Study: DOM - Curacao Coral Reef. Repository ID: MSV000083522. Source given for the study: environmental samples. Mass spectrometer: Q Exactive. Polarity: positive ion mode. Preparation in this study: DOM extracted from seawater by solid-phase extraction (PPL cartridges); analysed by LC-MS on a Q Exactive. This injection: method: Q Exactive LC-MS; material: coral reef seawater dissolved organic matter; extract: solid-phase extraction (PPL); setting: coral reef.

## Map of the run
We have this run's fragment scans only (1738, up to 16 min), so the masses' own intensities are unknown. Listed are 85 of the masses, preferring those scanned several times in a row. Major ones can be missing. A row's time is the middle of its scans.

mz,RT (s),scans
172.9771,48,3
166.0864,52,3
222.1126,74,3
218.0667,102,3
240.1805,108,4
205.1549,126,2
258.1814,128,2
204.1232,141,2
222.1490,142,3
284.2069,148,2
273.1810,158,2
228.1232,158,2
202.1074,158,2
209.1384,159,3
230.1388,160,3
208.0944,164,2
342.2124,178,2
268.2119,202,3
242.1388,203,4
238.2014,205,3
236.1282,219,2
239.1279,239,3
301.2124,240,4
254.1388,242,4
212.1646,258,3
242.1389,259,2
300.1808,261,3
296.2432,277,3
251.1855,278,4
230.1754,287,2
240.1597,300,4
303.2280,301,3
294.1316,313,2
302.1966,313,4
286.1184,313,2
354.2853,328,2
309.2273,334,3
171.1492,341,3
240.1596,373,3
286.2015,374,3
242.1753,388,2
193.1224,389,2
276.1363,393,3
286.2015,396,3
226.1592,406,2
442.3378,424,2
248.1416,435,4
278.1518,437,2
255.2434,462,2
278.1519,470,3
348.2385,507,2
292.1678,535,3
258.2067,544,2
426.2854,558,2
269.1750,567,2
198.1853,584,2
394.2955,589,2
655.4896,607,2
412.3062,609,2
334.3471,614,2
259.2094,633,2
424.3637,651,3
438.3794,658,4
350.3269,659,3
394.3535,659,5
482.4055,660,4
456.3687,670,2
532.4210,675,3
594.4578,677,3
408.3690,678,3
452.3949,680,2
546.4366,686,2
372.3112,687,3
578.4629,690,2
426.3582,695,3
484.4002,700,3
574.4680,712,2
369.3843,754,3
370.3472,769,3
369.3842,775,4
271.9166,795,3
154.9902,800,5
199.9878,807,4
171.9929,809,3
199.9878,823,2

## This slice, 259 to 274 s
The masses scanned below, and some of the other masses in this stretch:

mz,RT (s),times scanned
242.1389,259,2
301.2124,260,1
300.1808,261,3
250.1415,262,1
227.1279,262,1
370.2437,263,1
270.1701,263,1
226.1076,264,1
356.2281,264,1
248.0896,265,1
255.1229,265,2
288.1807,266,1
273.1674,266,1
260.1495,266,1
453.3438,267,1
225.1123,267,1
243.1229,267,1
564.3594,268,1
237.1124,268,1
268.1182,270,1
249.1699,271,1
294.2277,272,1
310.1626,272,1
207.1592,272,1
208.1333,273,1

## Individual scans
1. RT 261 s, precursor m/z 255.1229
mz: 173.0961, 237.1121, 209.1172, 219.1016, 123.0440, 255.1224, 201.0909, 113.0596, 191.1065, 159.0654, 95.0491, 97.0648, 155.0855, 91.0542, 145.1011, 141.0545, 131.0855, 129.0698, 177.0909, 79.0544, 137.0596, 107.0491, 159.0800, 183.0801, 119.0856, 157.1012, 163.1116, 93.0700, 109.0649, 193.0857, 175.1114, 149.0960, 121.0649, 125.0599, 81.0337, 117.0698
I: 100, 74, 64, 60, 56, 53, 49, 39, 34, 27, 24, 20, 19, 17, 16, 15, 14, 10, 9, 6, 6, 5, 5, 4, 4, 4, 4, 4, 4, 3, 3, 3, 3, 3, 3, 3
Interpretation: Ion formula C13H19O5+; adduct and structure open. This ion alone may not settle the call.
Peaks: 79.0544 = C6H7+; 91.0542 = C7H7+; 95.0491 = C6H7O+; 97.0648 = C6H9O+; 107.0491 = C7H7O+; 113.0596 = C6H9O2+; 119.0856 = C9H11+; 123.0440 = C7H7O2+; 129.0698 = C10H9+; 131.0855 = C10H11+; 137.0596 = C8H9O2+; 141.0545 = C7H9O3+; 145.1011 = C11H13+; 155.0855 = C12H11+; 157.1012 = C12H13+; 159.0654 = C7H11O4+; 159.0800 = C11H11O+; 163.1116 = C11H15O+; 173.0961 = C12H13O+; 177.0909 = C11H13O2+; 183.0801 = C13H11O+; 191.1065 = C12H15O2+; 201.0909 = C13H13O2+; 209.1172 = C12H17O3+; 219.1016 = C13H15O3+; 237.1121 = C13H17O4+; 255.1224 = C13H19O5+ (precursor)

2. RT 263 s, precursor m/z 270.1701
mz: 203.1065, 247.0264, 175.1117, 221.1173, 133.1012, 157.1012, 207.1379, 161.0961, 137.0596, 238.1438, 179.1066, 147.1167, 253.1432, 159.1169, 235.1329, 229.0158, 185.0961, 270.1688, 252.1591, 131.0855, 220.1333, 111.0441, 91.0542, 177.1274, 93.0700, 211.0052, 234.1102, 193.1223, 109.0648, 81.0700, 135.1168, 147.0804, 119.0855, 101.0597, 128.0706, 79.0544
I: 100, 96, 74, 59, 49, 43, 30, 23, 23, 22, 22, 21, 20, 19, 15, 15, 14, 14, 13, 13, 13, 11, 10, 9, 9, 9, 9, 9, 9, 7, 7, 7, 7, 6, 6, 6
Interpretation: Ion formula C14H24NO4+; adduct and structure open.
Peaks: 79.0544 = C6H7+; 81.0700 = C6H9+; 91.0542 = C7H7+; 93.0700 = C7H9+; 101.0597 = C5H9O2+; 109.0648 = C7H9O+; 111.0441 = C6H7O2+; 119.0855 = C9H11+; 131.0855 = C10H11+; 133.1012 = C10H13+; 135.1168 = C10H15+; 137.0596 = C8H9O2+; 147.0804 = C10H11O+; 147.1167 = C11H15+; 157.1012 = C12H13+; 159.1169 = C12H15+; 161.0961 = C11H13O+; 175.1117 = C12H15O+; 177.1274 = C12H17O+; 179.1066 = C11H15O2+; 185.0961 = C13H13O+; 193.1223 = C12H17O2+; 203.1065 = C13H15O2+; 207.1379 = C13H19O2+; 220.1333 = C13H18NO2+; 221.1173 = C13H17O3+; 235.1329 = C14H19O3+; 238.1438 = C13H20NO3+; 252.1591 = C14H22NO3+; 253.1432 = C14H21O4+; 270.1688 = C14H24NO4+ (precursor)

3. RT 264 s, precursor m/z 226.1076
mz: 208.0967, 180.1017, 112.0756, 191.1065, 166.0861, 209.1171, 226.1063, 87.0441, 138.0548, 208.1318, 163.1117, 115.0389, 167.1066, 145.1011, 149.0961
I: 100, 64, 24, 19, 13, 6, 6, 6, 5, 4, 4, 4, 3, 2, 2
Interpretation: C11H16NO4+; most likely C11H15NO4 as [M+H]+. No structure assigned.
Ranked candidates for C11H15NO4 [M+H]+: 17% O=C(O)CCCN=CC1=C(O)CCCC1=O; 83% other
Peaks: 87.0441 = C4H7O2+; 112.0756 = C6H10NO+; 138.0548 = C7H8NO2+; 166.0861 = C9H12NO2+; 180.1017 = C10H14NO2+; 208.0967 = C11H14NO3+; 226.1063 = C11H16NO4+ (precursor)

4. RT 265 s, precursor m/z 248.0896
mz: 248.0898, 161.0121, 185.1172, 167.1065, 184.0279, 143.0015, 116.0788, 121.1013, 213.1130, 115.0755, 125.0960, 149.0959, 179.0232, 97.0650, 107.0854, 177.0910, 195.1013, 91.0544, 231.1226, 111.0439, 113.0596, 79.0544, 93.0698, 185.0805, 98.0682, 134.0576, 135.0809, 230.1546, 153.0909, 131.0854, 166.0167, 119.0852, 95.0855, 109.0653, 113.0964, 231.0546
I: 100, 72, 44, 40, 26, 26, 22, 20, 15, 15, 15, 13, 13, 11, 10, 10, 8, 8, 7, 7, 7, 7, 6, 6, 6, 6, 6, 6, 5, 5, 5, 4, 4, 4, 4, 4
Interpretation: Appears at about the same time as scan 3, and the two masses fit one molecule, C11H15NO4, as [M+H]+ there and [M+Na]+ here. So this ion is probably C11H15NNaO4+.

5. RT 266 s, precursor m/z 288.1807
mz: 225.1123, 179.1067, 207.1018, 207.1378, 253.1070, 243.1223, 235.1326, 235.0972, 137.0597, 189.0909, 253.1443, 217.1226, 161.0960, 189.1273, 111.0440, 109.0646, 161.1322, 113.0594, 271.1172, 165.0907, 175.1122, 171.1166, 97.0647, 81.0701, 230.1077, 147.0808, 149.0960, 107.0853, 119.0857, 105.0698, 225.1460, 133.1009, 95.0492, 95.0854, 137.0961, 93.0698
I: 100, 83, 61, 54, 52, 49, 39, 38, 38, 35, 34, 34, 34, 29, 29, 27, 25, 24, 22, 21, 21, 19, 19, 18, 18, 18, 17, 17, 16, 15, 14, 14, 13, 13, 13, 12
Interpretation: C14H26NO5+; most likely C14H22O5 as [M+NH4]+. No structure assigned.
Peaks: 81.0701 = C6H9+; 93.0698 = C7H9+; 95.0492 = C6H7O+; 95.0854 = C7H11+; 97.0647 = C6H9O+; 105.0698 = C8H9+; 107.0853 = C8H11+; 109.0646 = C7H9O+; 111.0440 = C6H7O2+; 113.0594 = C6H9O2+; 119.0857 = C9H11+; 133.1009 = C10H13+; 137.0597 = C8H9O2+; 137.0961 = C9H13O+; 147.0808 = C10H11O+; 149.0960 = C10H13O+; 161.0960 = C11H13O+; 161.1322 = C12H17+; 171.1166 = C13H15+; 175.1122 = C12H15O+; 179.1067 = C11H15O2+; 189.0909 = C12H13O2+; 189.1273 = C13H17O+; 207.1018 = C12H15O3+; 207.1378 = C13H19O2+; 217.1226 = C14H17O2+; 225.1123 = C12H17O4+; 235.1326 = C14H19O3+; 243.1223 = C12H19O5+; 253.1443 = C14H21O4+

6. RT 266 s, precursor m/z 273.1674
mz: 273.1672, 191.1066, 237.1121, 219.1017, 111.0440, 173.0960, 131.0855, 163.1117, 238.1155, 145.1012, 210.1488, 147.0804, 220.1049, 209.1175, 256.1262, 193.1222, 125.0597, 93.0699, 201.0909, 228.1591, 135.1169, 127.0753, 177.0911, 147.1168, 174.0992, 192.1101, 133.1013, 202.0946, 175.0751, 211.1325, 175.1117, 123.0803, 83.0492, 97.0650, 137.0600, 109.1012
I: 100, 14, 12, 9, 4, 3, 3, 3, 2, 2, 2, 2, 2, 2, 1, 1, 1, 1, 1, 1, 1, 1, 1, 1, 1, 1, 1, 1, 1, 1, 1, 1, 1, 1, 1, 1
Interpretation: Ion formula C12H26NaO5+; adduct and structure open. This ion alone may not settle the call.

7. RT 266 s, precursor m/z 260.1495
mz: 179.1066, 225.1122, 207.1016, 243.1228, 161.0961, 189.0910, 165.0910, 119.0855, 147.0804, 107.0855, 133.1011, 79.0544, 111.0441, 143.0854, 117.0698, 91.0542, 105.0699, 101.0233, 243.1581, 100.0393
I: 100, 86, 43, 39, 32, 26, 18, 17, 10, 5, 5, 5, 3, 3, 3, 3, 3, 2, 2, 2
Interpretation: C12H22NO5+; most likely C12H18O5 as [M+NH4]+. No structure assigned.
Peaks: 79.0544 = C6H7+; 107.0855 = C8H11+; 119.0855 = C9H11+; 133.1011 = C10H13+; 147.0804 = C10H11O+; 161.0961 = C11H13O+; 165.0910 = C10H13O2+; 179.1066 = C11H15O2+; 189.0910 = C12H13O2+; 207.1016 = C12H15O3+; 225.1122 = C12H17O4+; 243.1228 = C12H19O5+

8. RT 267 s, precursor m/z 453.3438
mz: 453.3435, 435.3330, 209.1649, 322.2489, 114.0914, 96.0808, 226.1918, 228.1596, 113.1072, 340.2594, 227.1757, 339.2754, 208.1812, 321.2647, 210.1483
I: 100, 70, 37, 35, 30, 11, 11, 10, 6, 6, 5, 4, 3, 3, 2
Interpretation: Ion formula C24H45N4O4+; adduct and structure open. Likely class: Lactams.
Peaks: 96.0808 = C6H10N+; 113.1072 = C6H13N2+; 114.0914 = C6H12NO+; 209.1649 = C12H21N2O+; 226.1918 = C12H24N3O+; 227.1757 = C12H23N2O2+; 228.1596 = C12H22NO3+; 322.2489 = C18H32N3O2+; 339.2754 = C18H35N4O2+; 340.2594 = C18H34N3O3+; 435.3330 = C24H43N4O3+; 453.3435 = C24H45N4O4+ (precursor)

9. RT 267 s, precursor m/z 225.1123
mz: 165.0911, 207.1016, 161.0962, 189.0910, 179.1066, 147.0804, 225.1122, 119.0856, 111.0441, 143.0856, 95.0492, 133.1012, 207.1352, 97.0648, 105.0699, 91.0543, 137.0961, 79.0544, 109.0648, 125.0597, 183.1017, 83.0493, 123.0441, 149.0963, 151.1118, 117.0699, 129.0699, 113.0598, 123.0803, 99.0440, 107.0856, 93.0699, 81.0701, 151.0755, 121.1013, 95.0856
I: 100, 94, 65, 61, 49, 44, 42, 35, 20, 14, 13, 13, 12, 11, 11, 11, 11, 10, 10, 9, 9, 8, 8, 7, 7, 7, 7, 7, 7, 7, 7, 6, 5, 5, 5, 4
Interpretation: Comes out with scan 7, and the two masses fit one molecule, C12H18O5, as [M+NH4]+ there and [M+H-H2O]+ here. The ion is then C12H17O4+.
Peaks: 79.0544 = C6H7+; 81.0701 = C6H9+; 83.0493 = C5H7O+; 91.0543 = C7H7+; 93.0699 = C7H9+; 95.0492 = C6H7O+; 95.0856 = C7H11+; 97.0648 = C6H9O+; 99.0440 = C5H7O2+; 105.0699 = C8H9+; 107.0856 = C8H11+; 109.0648 = C7H9O+; 111.0441 = C6H7O2+; 113.0598 = C6H9O2+; 117.0699 = C9H9+; 119.0856 = C9H11+; 123.0441 = C7H7O2+; 123.0803 = C8H11O+; 125.0597 = C7H9O2+; 129.0699 = C10H9+; 133.1012 = C10H13+; 137.0961 = C9H13O+; 143.0856 = C11H11+; 147.0804 = C10H11O+; 149.0963 = C10H13O+; 151.0755 = C9H11O2+; 151.1118 = C10H15O+; 161.0962 = C11H13O+; 165.0911 = C10H13O2+; 179.1066 = C11H15O2+; 183.1017 = C10H15O3+; 189.0910 = C12H13O2+; 207.1016 = C12H15O3+; 225.1122 = C12H17O4+ (precursor)

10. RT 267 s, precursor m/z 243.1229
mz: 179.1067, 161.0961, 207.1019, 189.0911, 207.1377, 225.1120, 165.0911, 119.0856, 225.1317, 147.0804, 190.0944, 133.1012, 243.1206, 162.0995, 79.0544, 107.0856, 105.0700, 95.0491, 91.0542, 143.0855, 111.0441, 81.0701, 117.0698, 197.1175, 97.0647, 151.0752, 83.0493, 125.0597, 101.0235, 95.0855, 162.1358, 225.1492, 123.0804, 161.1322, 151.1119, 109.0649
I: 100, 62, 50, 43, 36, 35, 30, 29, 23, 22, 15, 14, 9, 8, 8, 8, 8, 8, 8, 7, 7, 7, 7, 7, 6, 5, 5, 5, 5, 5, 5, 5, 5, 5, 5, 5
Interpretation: Comes out with scan 7, and the two masses fit one molecule, C12H18O5, as [M+NH4]+ there and [M+H]+ here. So this ion is probably C12H19O5+.
Peaks: 79.0544 = C6H7+; 81.0701 = C6H9+; 83.0493 = C5H7O+; 91.0542 = C7H7+; 95.0491 = C6H7O+; 95.0855 = C7H11+; 97.0647 = C6H9O+; 101.0235 = C4H5O3+; 105.0700 = C8H9+; 107.0856 = C8H11+; 109.0649 = C7H9O+; 111.0441 = C6H7O2+; 117.0698 = C9H9+; 119.0856 = C9H11+; 123.0804 = C8H11O+; 125.0597 = C7H9O2+; 133.1012 = C10H13+; 143.0855 = C11H11+; 147.0804 = C10H11O+; 151.0752 = C9H11O2+; 151.1119 = C10H15O+; 161.0961 = C11H13O+; 165.0911 = C10H13O2+; 179.1067 = C11H15O2+; 189.0911 = C12H13O2+; 197.1175 = C11H17O3+; 207.1019 = C12H15O3+; 225.1120 = C12H17O4+; 243.1206 = C12H19O5+ (precursor)

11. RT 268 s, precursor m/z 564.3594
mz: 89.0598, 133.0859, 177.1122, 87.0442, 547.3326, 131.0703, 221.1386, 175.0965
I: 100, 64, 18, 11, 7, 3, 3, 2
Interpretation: Neutral formula C24H50O13 ([M+NH4]+); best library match dodecaethylene glycol, SMILES OCCOCCOCCOCCOCCOCCOCCOCCOCCOCCOCCOCCO. (Organic oxygen compounds / Organooxygen compounds).
Peaks: 87.0442 = C4H7O2+; 89.0598 = C4H9O2+ (piece *CCOCCO); 131.0703 = C6H11O3+; 133.0859 = C6H13O3+ (piece *CCOCCOCCO); 175.0965 = C8H15O4+; 177.1122 = C8H17O4+ (piece *CCOCCOCCOCCO); 221.1386 = C10H21O5+ (piece *CCOCCOCCOCCOCCO); 547.3326 = C24H51O13+

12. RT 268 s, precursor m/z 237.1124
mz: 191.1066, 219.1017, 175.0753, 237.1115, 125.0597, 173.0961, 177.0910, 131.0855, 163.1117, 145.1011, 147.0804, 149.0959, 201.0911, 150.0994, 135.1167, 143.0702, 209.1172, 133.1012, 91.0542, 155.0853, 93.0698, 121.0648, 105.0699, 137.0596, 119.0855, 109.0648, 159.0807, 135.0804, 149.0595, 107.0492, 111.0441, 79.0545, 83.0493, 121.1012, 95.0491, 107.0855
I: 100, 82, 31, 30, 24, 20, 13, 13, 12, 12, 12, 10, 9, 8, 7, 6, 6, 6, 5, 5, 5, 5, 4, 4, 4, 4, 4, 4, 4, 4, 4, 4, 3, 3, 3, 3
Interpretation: Ion formula C13H17O4+; adduct and structure open.
Peaks: 91.0542 = C7H7+; 93.0698 = C7H9+; 105.0699 = C8H9+; 109.0648 = C7H9O+; 119.0855 = C9H11+; 121.0648 = C8H9O+; 125.0597 = C7H9O2+; 131.0855 = C10H11+; 133.1012 = C10H13+; 135.1167 = C10H15+; 137.0596 = C8H9O2+; 143.0702 = C7H11O3+; 145.1011 = C11H13+; 147.0804 = C10H11O+; 149.0959 = C10H13O+; 155.0853 = C12H11+; 159.0807 = C11H11O+; 163.1117 = C11H15O+; 173.0961 = C12H13O+; 175.0753 = C11H11O2+; 177.0910 = C11H13O2+; 191.1066 = C12H15O2+; 201.0911 = C13H13O2+; 209.1172 = C12H17O3+; 219.1017 = C13H15O3+; 237.1115 = C13H17O4+ (precursor)

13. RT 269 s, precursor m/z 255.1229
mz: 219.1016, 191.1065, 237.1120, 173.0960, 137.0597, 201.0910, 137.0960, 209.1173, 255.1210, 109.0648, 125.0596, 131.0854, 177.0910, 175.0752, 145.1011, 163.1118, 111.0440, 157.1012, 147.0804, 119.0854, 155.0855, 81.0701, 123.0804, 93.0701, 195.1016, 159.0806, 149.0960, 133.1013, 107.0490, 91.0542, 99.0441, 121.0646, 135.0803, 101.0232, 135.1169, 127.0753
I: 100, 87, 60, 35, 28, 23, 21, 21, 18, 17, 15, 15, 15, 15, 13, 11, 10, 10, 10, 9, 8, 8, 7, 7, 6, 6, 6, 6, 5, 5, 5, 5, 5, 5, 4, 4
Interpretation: Ion formula C13H19O5+; adduct and structure open.
Peaks: 81.0701 = C6H9+; 91.0542 = C7H7+; 93.0701 = C7H9+; 99.0441 = C5H7O2+; 101.0232 = C4H5O3+; 107.0490 = C7H7O+; 109.0648 = C7H9O+; 111.0440 = C6H7O2+; 119.0854 = C9H11+; 121.0646 = C8H9O+; 123.0804 = C8H11O+; 125.0596 = C7H9O2+; 127.0753 = C7H11O2+; 131.0854 = C10H11+; 133.1013 = C10H13+; 135.0803 = C9H11O+; 135.1169 = C10H15+; 137.0597 = C8H9O2+; 137.0960 = C9H13O+; 145.1011 = C11H13+; 147.0804 = C10H11O+; 149.0960 = C10H13O+; 155.0855 = C12H11+; 157.1012 = C12H13+; 159.0806 = C11H11O+; 163.1118 = C11H15O+; 173.0960 = C12H13O+; 175.0752 = C11H11O2+; 177.0910 = C11H13O2+; 191.1065 = C12H15O2+; 195.1016 = C11H15O3+; 201.0910 = C13H13O2+; 209.1173 = C12H17O3+; 219.1016 = C13H15O3+; 237.1120 = C13H17O4+; 255.1210 = C13H19O5+ (precursor)

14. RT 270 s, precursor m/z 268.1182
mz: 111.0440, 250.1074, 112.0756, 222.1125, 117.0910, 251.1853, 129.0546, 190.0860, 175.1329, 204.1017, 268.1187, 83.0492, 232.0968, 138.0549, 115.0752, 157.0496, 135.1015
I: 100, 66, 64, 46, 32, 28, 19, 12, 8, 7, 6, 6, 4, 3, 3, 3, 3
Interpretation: Ion formula C13H18NO5+; adduct and structure open.
Peaks: 83.0492 = C5H7O+; 111.0440 = C6H7O2+; 112.0756 = C6H10NO+; 117.0910 = C6H13O2+; 129.0546 = C6H9O3+; 190.0860 = C11H12NO2+; 204.1017 = C12H14NO2+; 222.1125 = C12H16NO3+; 250.1074 = C13H16NO4+; 268.1187 = C13H18NO5+ (precursor)

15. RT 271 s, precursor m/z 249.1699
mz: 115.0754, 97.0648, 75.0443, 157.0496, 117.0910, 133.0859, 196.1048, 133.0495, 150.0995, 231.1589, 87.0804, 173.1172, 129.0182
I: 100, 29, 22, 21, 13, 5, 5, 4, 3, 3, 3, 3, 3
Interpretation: C12H25O5+; most likely C12H24O5 as [M+H]+. No structure assigned.
Peaks: 75.0443 = C3H7O2+; 97.0648 = C6H9O+; 115.0754 = C6H11O2+; 117.0910 = C6H13O2+; 133.0495 = C5H9O4+; 133.0859 = C6H13O3+

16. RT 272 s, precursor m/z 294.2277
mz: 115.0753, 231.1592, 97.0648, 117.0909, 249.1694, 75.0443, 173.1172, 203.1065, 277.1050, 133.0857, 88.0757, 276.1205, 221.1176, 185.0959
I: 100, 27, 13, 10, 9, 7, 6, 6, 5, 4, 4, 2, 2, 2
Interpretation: C14H32NO5+; most likely C14H28O5 as [M+NH4]+. No structure assigned.
Peaks: 75.0443 = C3H7O2+; 97.0648 = C6H9O+; 115.0753 = C6H11O2+; 117.0909 = C6H13O2+; 133.0857 = C6H13O3+; 231.1592 = C12H23O4+; 249.1694 = C12H25O5+

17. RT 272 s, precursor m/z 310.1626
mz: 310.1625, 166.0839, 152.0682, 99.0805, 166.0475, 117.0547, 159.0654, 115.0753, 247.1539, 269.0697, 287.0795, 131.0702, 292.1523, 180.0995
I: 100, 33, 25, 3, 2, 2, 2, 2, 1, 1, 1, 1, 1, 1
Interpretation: By mass alone: 159.0654 C7H11O4+, 117.0547 C5H9O3+, 99.0805 C6H11O+. Formula candidates: C14H25NNaO5+ 0.38.

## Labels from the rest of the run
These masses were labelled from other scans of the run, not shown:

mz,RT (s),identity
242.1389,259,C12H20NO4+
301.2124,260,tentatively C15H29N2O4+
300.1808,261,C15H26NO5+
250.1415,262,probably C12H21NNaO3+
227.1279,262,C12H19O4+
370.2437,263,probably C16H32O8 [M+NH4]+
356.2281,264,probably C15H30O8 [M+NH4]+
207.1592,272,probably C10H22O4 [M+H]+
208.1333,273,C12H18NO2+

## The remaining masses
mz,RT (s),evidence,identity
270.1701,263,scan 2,C14H24NO4+
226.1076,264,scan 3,probably C11H15NO4 [M+H]+
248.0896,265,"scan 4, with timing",probably [M+Na]+ of the molecule that gives 226.1076 (C11H15NO4)
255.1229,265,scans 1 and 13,probably C13H19O5+
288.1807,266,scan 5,probably C14H22O5 [M+NH4]+
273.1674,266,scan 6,probably C12H26NaO5+
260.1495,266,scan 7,probably C12H18O5 [M+NH4]+
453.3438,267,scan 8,C24H45N4O4+
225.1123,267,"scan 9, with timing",probably [M+H-H2O]+ of the molecule that gives 260.1495 (C12H18O5)
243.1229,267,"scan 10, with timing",probably [M+H]+ of the molecule that gives 260.1495 (C12H18O5)
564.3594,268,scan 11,"putatively dodecaethylene glycol, C24H50O13 [M+NH4]+, usually a lab contaminant"
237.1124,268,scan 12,C13H17O4+
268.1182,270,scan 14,C13H18NO5+
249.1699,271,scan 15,probably C12H24O5 [M+H]+
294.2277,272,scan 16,probably C14H28O5 [M+NH4]+
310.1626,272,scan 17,unknown

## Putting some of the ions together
- At 264 s, 2 masses probably come from one molecule, C11H15NO4: 226.1076 [M+H]+ and 248.0896 [M+Na]+.
- At 266 s, 3 masses probably come from one molecule, C12H18O5: 260.1495 [M+NH4]+, 243.1229 [M+H]+ and 225.1123 [M+H-H2O]+.